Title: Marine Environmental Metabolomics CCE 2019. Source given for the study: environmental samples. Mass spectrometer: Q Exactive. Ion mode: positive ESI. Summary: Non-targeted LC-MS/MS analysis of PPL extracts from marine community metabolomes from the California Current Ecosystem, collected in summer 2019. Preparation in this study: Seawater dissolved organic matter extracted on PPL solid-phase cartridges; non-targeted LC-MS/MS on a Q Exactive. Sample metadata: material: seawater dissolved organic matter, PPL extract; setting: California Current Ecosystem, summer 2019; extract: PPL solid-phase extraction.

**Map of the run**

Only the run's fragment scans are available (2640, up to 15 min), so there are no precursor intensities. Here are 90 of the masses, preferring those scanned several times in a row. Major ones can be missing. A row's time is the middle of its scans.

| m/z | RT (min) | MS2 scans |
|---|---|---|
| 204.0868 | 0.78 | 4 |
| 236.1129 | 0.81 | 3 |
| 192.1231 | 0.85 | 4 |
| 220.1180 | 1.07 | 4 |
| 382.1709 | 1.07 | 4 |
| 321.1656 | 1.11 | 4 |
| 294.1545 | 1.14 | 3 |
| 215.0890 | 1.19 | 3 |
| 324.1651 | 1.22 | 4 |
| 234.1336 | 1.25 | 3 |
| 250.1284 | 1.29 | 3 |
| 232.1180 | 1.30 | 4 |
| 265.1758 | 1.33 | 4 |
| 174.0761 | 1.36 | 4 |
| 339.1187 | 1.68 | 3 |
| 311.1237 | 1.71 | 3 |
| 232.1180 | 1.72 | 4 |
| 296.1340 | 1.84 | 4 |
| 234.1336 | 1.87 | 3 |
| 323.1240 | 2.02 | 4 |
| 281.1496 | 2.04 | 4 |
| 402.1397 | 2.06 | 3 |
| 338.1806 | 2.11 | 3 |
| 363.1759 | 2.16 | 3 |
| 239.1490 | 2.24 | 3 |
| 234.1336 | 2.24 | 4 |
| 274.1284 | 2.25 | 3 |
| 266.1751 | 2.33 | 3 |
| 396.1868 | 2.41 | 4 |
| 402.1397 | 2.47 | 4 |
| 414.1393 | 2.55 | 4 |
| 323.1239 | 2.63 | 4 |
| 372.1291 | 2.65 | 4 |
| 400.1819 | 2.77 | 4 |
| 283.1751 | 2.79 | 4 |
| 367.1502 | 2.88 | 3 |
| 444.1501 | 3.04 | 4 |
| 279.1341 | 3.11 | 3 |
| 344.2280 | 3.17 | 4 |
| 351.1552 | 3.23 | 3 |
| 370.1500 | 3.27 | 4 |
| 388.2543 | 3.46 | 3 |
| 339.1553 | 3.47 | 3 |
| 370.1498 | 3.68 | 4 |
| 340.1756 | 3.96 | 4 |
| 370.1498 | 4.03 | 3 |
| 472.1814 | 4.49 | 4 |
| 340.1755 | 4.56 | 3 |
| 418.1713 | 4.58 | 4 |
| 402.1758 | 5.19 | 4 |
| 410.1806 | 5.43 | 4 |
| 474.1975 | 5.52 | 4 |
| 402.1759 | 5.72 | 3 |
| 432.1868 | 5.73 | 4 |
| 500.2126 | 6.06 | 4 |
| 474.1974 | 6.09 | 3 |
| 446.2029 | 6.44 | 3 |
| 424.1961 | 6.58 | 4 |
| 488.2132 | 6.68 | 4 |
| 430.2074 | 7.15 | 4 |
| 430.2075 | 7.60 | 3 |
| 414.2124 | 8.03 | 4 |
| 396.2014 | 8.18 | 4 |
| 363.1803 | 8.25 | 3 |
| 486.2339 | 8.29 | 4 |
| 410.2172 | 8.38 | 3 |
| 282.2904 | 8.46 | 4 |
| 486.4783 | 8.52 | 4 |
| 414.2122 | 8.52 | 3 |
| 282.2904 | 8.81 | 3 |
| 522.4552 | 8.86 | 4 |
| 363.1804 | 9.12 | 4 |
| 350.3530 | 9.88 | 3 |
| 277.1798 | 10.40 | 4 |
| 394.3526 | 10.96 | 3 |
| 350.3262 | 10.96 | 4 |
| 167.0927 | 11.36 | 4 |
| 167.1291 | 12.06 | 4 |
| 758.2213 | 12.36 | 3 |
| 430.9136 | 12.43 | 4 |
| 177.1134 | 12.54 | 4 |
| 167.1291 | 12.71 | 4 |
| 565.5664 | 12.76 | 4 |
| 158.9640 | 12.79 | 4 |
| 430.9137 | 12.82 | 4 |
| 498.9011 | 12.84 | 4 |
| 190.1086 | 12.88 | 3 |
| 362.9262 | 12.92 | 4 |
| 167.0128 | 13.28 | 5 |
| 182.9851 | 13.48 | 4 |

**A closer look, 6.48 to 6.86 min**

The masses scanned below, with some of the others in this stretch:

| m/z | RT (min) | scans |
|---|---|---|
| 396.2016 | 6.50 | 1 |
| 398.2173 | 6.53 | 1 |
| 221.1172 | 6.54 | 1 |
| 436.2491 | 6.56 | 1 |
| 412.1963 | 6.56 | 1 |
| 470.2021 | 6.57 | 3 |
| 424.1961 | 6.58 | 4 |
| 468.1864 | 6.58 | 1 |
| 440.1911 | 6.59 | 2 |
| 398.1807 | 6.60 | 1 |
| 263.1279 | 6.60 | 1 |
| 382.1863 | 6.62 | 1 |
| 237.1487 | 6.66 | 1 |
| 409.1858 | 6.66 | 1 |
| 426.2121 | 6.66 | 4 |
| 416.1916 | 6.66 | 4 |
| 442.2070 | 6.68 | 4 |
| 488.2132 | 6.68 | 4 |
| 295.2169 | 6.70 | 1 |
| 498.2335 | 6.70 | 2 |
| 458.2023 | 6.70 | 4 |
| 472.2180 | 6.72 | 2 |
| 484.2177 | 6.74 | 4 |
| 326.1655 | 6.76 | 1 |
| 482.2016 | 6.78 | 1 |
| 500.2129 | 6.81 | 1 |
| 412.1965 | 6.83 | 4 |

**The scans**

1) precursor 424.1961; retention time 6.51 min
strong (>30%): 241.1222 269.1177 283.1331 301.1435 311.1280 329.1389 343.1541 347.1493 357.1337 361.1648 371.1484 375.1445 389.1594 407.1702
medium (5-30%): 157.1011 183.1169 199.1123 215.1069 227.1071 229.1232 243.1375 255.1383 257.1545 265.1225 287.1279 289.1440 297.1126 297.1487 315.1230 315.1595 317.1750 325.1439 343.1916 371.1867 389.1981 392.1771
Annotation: C21H30NO8+; most likely C21H26O8 as [M+NH4]+. No structure assigned.
Assigned peaks: 157.1011 C12H13+ | 183.1169 C14H15+ | 199.1123 C14H15O+ | 215.1069 C14H15O2+ | 227.1071 C15H15O2+ loss of C6H15NO6 | 229.1232 C15H17O2+ loss of C6H13NO6 | 241.1222 C16H17O2+ loss of C5H13NO6 | 255.1383 C17H19O2+ loss of C4H11NO6 | 257.1545 C17H21O2+ loss of C4H9NO6 | 265.1225 C18H17O2+ | 283.1331 C18H19O3+ | 287.1279 C17H19O4+ loss of C4H11NO4 | 289.1440 C17H21O4+ loss of C4H9NO4 | 297.1126 C18H17O4+ | 297.1487 C19H21O3+ | 301.1435 C18H21O4+ loss of C3H9NO4 | 311.1280 C19H19O4+ | 315.1230 C18H19O5+ | 315.1595 C19H23O4+ loss of C2H7NO4 | 317.1750 C19H25O4+ loss of C2H5NO4 | 325.1439 C20H21O4+ | 329.1389 C19H21O5+ | 343.1541 C20H23O5+ | 347.1493 C19H23O6+ loss of C2H7NO2 | 357.1337 C20H21O6+ | 361.1648 C20H25O6+ loss of CH5NO2 | 375.1445 C20H23O7+ | 407.1702 C21H27O8+ loss of NH3

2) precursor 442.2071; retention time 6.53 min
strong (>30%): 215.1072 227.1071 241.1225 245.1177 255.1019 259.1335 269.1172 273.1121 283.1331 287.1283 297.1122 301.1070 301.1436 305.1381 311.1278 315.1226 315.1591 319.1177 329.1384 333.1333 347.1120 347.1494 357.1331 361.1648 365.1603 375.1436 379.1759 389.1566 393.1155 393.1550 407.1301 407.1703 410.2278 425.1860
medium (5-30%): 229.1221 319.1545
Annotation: C21H32NO9+; most likely C21H28O9 as [M+NH4]+. No structure assigned.

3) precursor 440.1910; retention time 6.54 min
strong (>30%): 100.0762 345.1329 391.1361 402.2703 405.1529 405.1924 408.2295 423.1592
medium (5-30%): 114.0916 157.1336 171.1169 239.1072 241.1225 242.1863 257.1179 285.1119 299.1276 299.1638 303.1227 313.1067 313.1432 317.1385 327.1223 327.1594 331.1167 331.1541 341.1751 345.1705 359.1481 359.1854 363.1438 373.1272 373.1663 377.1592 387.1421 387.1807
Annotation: Ion formula C21H30NO9+; adduct and structure open.

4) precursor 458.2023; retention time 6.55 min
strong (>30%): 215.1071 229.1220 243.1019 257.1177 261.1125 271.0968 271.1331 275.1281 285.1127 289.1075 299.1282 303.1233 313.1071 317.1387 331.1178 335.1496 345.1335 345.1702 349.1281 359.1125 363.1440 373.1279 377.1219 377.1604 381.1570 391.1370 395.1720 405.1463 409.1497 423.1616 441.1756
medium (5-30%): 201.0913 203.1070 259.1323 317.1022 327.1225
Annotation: Ion formula C21H32NO10+; adduct and structure open.
Assigned peaks: 201.0913 C13H13O2+ | 203.1070 C13H15O2+ | 215.1071 C14H15O2+ | 243.1019 C15H15O3+ | 261.1125 C15H17O4+ loss of C6H15NO6 | 275.1281 C16H19O4+ loss of C5H13NO6 | 299.1282 C18H19O4+ | 317.1387 C18H21O5+ | 331.1178 C18H19O6+ | 335.1496 C18H23O6+ loss of C3H9NO4 | 345.1335 C19H21O6+ | 345.1702 C20H25O5+ | 363.1440 C19H23O7+ | 377.1604 C20H25O7+ | 381.1570 C19H25O8+ loss of C2H7NO2 | 395.1720 C20H27O8+ loss of CH5NO2 | 409.1497 C20H25O9+

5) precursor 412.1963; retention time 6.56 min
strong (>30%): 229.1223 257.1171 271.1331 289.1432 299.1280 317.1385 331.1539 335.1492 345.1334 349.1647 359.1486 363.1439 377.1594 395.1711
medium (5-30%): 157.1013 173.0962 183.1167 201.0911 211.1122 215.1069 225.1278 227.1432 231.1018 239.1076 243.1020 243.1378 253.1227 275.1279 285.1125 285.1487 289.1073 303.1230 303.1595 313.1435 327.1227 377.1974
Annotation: C20H30NO8+; most likely C20H26O8 as [M+NH4]+. No structure assigned.
Assigned peaks: 157.1013 C12H13+ | 173.0962 C12H13O+ | 183.1167 C14H15+ | 201.0911 C13H13O2+ | 211.1122 C15H15O+ | 215.1069 C14H15O2+ loss of C6H15NO6 | 225.1278 C16H17O+ | 227.1432 C16H19O+ loss of C4H11NO7 | 229.1223 C15H17O2+ loss of C5H13NO6 | 231.1018 C14H15O3+ loss of C6H15NO5 | 253.1227 C17H17O2+ | 271.1331 C17H19O3+ | 275.1279 C16H19O4+ loss of C4H11NO4 | 285.1125 C17H17O4+ | 285.1487 C18H21O3+ | 299.1280 C18H19O4+ | 303.1230 C17H19O5+ | 303.1595 C18H23O4+ loss of C2H7NO4 | 317.1385 C18H21O5+ | 335.1492 C18H23O6+ loss of C2H7NO2 | 345.1334 C19H21O6+ | 349.1647 C19H25O6+ loss of CH5NO2 | 363.1439 C19H23O7+ | 395.1711 C20H27O8+ loss of NH3

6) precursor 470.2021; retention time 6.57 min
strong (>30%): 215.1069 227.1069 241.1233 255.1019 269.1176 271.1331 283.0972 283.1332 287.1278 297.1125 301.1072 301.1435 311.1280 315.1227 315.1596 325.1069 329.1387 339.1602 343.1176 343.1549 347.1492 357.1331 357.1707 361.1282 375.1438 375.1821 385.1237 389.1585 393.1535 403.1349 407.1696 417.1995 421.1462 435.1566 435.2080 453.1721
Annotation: Ion formula C22H32NO10+; adduct and structure open.

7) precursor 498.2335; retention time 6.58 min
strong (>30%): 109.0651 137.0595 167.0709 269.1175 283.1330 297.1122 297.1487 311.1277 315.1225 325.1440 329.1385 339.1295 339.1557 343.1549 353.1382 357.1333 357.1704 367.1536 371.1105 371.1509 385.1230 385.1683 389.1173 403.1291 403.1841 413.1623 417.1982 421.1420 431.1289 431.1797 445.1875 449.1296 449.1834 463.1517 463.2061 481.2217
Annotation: Ion formula C24H36NO10+; adduct and structure open. This scan alone may not settle the call.

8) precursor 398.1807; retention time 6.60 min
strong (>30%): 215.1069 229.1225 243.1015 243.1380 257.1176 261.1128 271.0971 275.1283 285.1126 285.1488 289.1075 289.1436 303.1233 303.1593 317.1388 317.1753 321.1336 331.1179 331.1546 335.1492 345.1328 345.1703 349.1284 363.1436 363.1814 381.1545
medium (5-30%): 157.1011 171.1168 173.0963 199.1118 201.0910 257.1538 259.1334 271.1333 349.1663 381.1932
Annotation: C19H28NO8+; most likely C19H24O8 as [M+NH4]+. No structure assigned.
Assigned peaks: 157.1011 C12H13+ | 171.1168 C13H15+ | 173.0963 C12H13O+ | 199.1118 C14H15O+ loss of C5H13NO7 | 201.0910 C13H13O2+ loss of C6H15NO6 | 215.1069 C14H15O2+ loss of C5H13NO6 | 229.1225 C15H17O2+ loss of C4H11NO6 | 243.1380 C16H19O2+ loss of C3H9NO6 | 257.1176 C16H17O3+ | 257.1538 C17H21O2+ loss of C2H7NO6 | 259.1334 C16H19O3+ loss of C3H9NO5 | 261.1128 C15H17O4+ loss of C4H11NO4 | 271.0971 C16H15O4+ | 271.1333 C17H19O3+ | 275.1283 C16H19O4+ loss of C3H9NO4 | 285.1126 C17H17O4+ | 285.1488 C18H21O3+ | 289.1075 C16H17O5+ | 289.1436 C17H21O4+ loss of C2H7NO4 | 303.1233 C17H19O5+ | 303.1593 C18H23O4+ loss of CH5NO4 | 317.1388 C18H21O5+ | 321.1336 C17H21O6+ loss of C2H7NO2 | 331.1179 C18H19O6+ | 335.1492 C18H23O6+ loss of CH5NO2 | 349.1284 C18H21O7+ | 381.1545 C19H25O8+ loss of NH3

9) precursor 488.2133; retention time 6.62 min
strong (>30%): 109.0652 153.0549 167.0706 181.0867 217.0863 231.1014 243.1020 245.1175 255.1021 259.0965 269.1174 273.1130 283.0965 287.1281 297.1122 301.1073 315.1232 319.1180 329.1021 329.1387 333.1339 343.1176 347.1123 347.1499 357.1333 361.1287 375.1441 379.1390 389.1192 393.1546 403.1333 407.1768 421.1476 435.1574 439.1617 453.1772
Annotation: C22H34NO11+; most likely C22H30O11 as [M+NH4]+. No structure assigned.
Assigned peaks: 109.0652 C7H9O+ | 153.0549 C8H9O3+ | 167.0706 C9H11O3+ | 181.0867 C10H13O3+ | 217.0863 C13H13O3+ | 243.1020 C15H15O3+ | 245.1175 C15H17O3+ | 255.1021 C16H15O3+ | 259.0965 C15H15O4+ | 329.1387 C19H21O5+ | 347.1499 C19H23O6+ | 361.1287 C19H21O7+ | 375.1441 C20H23O7+ | 379.1390 C19H23O8+ | 393.1546 C20H25O8+ | 439.1617 C21H27O10+ | 453.1772 C22H29O10+ loss of H2O + NH3

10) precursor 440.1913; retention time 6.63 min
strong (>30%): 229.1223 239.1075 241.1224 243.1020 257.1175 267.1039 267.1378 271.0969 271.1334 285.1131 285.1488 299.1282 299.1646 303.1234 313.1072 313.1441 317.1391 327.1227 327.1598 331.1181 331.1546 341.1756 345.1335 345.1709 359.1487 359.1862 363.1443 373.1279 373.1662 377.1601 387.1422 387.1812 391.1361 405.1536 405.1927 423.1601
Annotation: C21H30NO9+; most likely C21H26O9 as [M+NH4]+. No structure assigned.
Assigned peaks: 229.1223 C15H17O2+ | 239.1075 C16H15O2+ | 241.1224 C16H17O2+ loss of C5H13NO7 | 243.1020 C15H15O3+ loss of C6H15NO6 | 257.1175 C16H17O3+ loss of C5H13NO6 | 271.1334 C17H19O3+ loss of C4H11NO6 | 285.1488 C18H21O3+ loss of C3H9NO6 | 299.1282 C18H19O4+ | 299.1646 C19H23O3+ loss of C2H7NO6 | 303.1234 C17H19O5+ loss of C4H11NO4 | 313.1072 C18H17O5+ | 313.1441 C19H21O4+ | 317.1391 C18H21O5+ loss of C3H9NO4 | 327.1598 C20H23O4+ | 331.1181 C18H19O6+ | 331.1546 C19H23O5+ loss of C2H7NO4 | 345.1335 C19H21O6+ | 345.1709 C20H25O5+ loss of CH5NO4 | 363.1443 C19H23O7+ loss of C2H7NO2 | 377.1601 C20H25O7+ loss of CH5NO2

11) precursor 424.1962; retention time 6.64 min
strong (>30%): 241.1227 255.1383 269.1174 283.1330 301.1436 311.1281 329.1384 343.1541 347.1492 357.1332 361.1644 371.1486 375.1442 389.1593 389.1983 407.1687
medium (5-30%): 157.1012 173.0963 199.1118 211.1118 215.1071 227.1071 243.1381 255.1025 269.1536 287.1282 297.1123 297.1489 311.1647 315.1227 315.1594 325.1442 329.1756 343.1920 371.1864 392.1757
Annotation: C21H30NO8+; most likely C21H26O8 as [M+NH4]+. No structure assigned.
Assigned peaks: 157.1012 C12H13+ | 173.0963 C12H13O+ | 199.1118 C14H15O+ | 211.1118 C15H15O+ | 215.1071 C14H15O2+ | 227.1071 C15H15O2+ loss of C6H15NO6 | 241.1227 C16H17O2+ loss of C5H13NO6 | 243.1381 C16H19O2+ loss of C5H11NO6 | 255.1383 C17H19O2+ loss of C4H11NO6 | 269.1536 C18H21O2+ loss of C3H9NO6 | 283.1330 C18H19O3+ | 287.1282 C17H19O4+ loss of C4H11NO4 | 297.1123 C18H17O4+ | 297.1489 C19H21O3+ | 301.1436 C18H21O4+ loss of C3H9NO4 | 311.1281 C19H19O4+ | 311.1647 C20H23O3+ | 315.1594 C19H23O4+ loss of C2H7NO4 | 325.1442 C20H21O4+ | 329.1756 C20H25O4+ loss of CH5NO4 | 343.1541 C20H23O5+ | 347.1492 C19H23O6+ loss of C2H7NO2 | 375.1442 C20H23O7+

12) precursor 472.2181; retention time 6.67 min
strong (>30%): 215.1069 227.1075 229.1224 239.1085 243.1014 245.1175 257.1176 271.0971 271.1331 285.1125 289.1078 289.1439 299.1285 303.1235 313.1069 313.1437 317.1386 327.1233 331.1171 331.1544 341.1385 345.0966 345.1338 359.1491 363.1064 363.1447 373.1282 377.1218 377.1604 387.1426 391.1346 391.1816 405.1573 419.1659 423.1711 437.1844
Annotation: C22H34NO10+; most likely C22H30O10 as [M+NH4]+. No structure assigned.

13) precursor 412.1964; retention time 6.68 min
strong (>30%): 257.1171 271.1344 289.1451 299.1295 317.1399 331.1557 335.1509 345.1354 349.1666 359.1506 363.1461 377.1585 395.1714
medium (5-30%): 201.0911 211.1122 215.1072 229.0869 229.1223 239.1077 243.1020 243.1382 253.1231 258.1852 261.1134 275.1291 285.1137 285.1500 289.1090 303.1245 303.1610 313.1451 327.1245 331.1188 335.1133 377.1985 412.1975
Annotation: Ion formula C20H30NO8+; adduct and structure open.
Assigned peaks: 201.0911 C13H13O2+ | 211.1122 C15H15O+ | 215.1072 C14H15O2+ loss of C6H15NO6 | 229.1223 C15H17O2+ loss of C5H13NO6 | 243.1382 C16H19O2+ loss of C4H11NO6 | 253.1231 C17H17O2+ | 258.1852 C17H24NO+ loss of C3H6O7 | 261.1134 C15H17O4+ loss of C5H13NO4 | 271.1344 C17H19O3+ | 275.1291 C16H19O4+ loss of C4H11NO4 | 285.1137 C17H17O4+ | 285.1500 C18H21O3+ | 289.1451 C17H21O4+ loss of C3H9NO4 | 299.1295 C18H19O4+ | 303.1245 C17H19O5+ | 303.1610 C18H23O4+ loss of C2H7NO4 | 313.1451 C19H21O4+ | 317.1399 C18H21O5+ | 327.1245 C19H19O5+ | 331.1188 C18H19O6+ | 331.1557 C19H23O5+ | 335.1133 C17H19O7+ | 335.1509 C18H23O6+ loss of C2H7NO2 | 345.1354 C19H21O6+ | 349.1666 C19H25O6+ loss of CH5NO2 | 359.1506 C20H23O6+ loss of 2 H2O + NH3 | 363.1461 C19H23O7+ | 395.1714 C20H27O8+ loss of NH3 | 412.1975 precursor

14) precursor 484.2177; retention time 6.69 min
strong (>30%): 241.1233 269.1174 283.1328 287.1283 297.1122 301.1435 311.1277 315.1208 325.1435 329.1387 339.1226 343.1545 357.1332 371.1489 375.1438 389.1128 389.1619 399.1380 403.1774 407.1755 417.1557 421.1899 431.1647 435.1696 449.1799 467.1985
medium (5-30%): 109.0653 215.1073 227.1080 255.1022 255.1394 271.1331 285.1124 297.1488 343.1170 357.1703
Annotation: C23H34NO10+; most likely C23H30O10 as [M+NH4]+. No structure assigned.

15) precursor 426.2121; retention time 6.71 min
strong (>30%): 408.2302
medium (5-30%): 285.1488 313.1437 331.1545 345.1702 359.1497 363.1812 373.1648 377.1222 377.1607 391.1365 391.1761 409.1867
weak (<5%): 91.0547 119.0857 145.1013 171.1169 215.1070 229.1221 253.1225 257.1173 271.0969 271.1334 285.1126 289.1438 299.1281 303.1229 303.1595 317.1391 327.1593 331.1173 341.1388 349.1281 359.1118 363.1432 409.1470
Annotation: C21H32NO8+; most likely C21H28O8 as [M+NH4]+. No structure assigned. Much of the strong signal is not assigned to this ion.

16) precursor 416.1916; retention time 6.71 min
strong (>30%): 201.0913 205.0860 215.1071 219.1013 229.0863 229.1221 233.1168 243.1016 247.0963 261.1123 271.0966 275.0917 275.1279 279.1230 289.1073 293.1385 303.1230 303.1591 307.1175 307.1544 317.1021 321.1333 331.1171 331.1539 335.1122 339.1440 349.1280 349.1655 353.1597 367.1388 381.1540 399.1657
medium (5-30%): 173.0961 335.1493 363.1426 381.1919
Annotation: C19H30NO9+; most likely C19H26O9 as [M+NH4]+. No structure assigned.

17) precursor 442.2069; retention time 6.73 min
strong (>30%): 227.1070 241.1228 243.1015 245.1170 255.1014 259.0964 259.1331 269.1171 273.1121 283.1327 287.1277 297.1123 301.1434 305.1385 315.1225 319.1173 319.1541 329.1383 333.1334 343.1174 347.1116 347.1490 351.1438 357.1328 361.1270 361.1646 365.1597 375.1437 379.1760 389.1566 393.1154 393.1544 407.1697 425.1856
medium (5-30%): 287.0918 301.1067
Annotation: C21H32NO9+; most likely C21H28O9 as [M+NH4]+. No structure assigned.

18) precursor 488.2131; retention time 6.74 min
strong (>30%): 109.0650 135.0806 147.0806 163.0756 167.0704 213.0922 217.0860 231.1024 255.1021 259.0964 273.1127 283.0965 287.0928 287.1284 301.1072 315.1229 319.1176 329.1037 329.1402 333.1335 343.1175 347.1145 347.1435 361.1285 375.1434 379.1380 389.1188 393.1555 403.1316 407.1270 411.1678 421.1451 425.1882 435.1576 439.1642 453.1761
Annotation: Ion formula probably C22H34NO11+.

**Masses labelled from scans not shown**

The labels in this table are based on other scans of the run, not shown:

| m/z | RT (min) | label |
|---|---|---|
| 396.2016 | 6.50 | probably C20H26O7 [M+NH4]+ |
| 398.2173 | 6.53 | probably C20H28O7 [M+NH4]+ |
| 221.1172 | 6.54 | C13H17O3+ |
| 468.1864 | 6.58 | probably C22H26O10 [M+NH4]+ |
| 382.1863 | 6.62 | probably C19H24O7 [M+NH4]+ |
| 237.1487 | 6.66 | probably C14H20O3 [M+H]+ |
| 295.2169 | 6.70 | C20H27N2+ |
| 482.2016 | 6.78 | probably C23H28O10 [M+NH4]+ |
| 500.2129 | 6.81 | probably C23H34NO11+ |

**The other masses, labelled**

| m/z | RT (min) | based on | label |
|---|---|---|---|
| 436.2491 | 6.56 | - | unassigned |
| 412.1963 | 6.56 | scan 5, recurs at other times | probably C20H26O8 [M+NH4]+ (perhaps background, or a peak's tail) |
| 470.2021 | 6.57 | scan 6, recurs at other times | probably C22H32NO10+ (perhaps background, or a peak's tail) |
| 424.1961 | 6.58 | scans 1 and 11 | probably C21H26O8 [M+NH4]+ |
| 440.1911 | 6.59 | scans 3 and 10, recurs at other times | probably C21H26O9 [M+NH4]+ (perhaps background, or a peak's tail) |
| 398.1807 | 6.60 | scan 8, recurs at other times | probably C19H24O8 [M+NH4]+ (perhaps background, or a peak's tail) |
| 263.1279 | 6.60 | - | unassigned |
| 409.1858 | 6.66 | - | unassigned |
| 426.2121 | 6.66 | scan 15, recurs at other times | probably C21H28O8 [M+NH4]+ (the spectrum may be mixed) (perhaps background, or a peak's tail) |
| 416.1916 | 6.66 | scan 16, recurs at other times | probably C19H26O9 [M+NH4]+ (perhaps background, or a peak's tail) |
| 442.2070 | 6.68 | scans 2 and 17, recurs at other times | probably C21H28O9 [M+NH4]+ (perhaps background, or a peak's tail) |
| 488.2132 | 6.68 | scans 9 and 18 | probably C22H30O11 [M+NH4]+ |
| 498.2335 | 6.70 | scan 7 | probably C24H36NO10+ |
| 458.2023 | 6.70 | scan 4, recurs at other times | C21H32NO10+ (perhaps background, or a peak's tail) |
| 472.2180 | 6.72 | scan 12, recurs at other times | probably C22H30O10 [M+NH4]+ (perhaps background, or a peak's tail) |
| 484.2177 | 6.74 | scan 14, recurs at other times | probably C23H30O10 [M+NH4]+ (perhaps background, or a peak's tail) |
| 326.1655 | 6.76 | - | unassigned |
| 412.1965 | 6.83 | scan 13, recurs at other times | C20H30NO8+ (perhaps background, or a peak's tail) |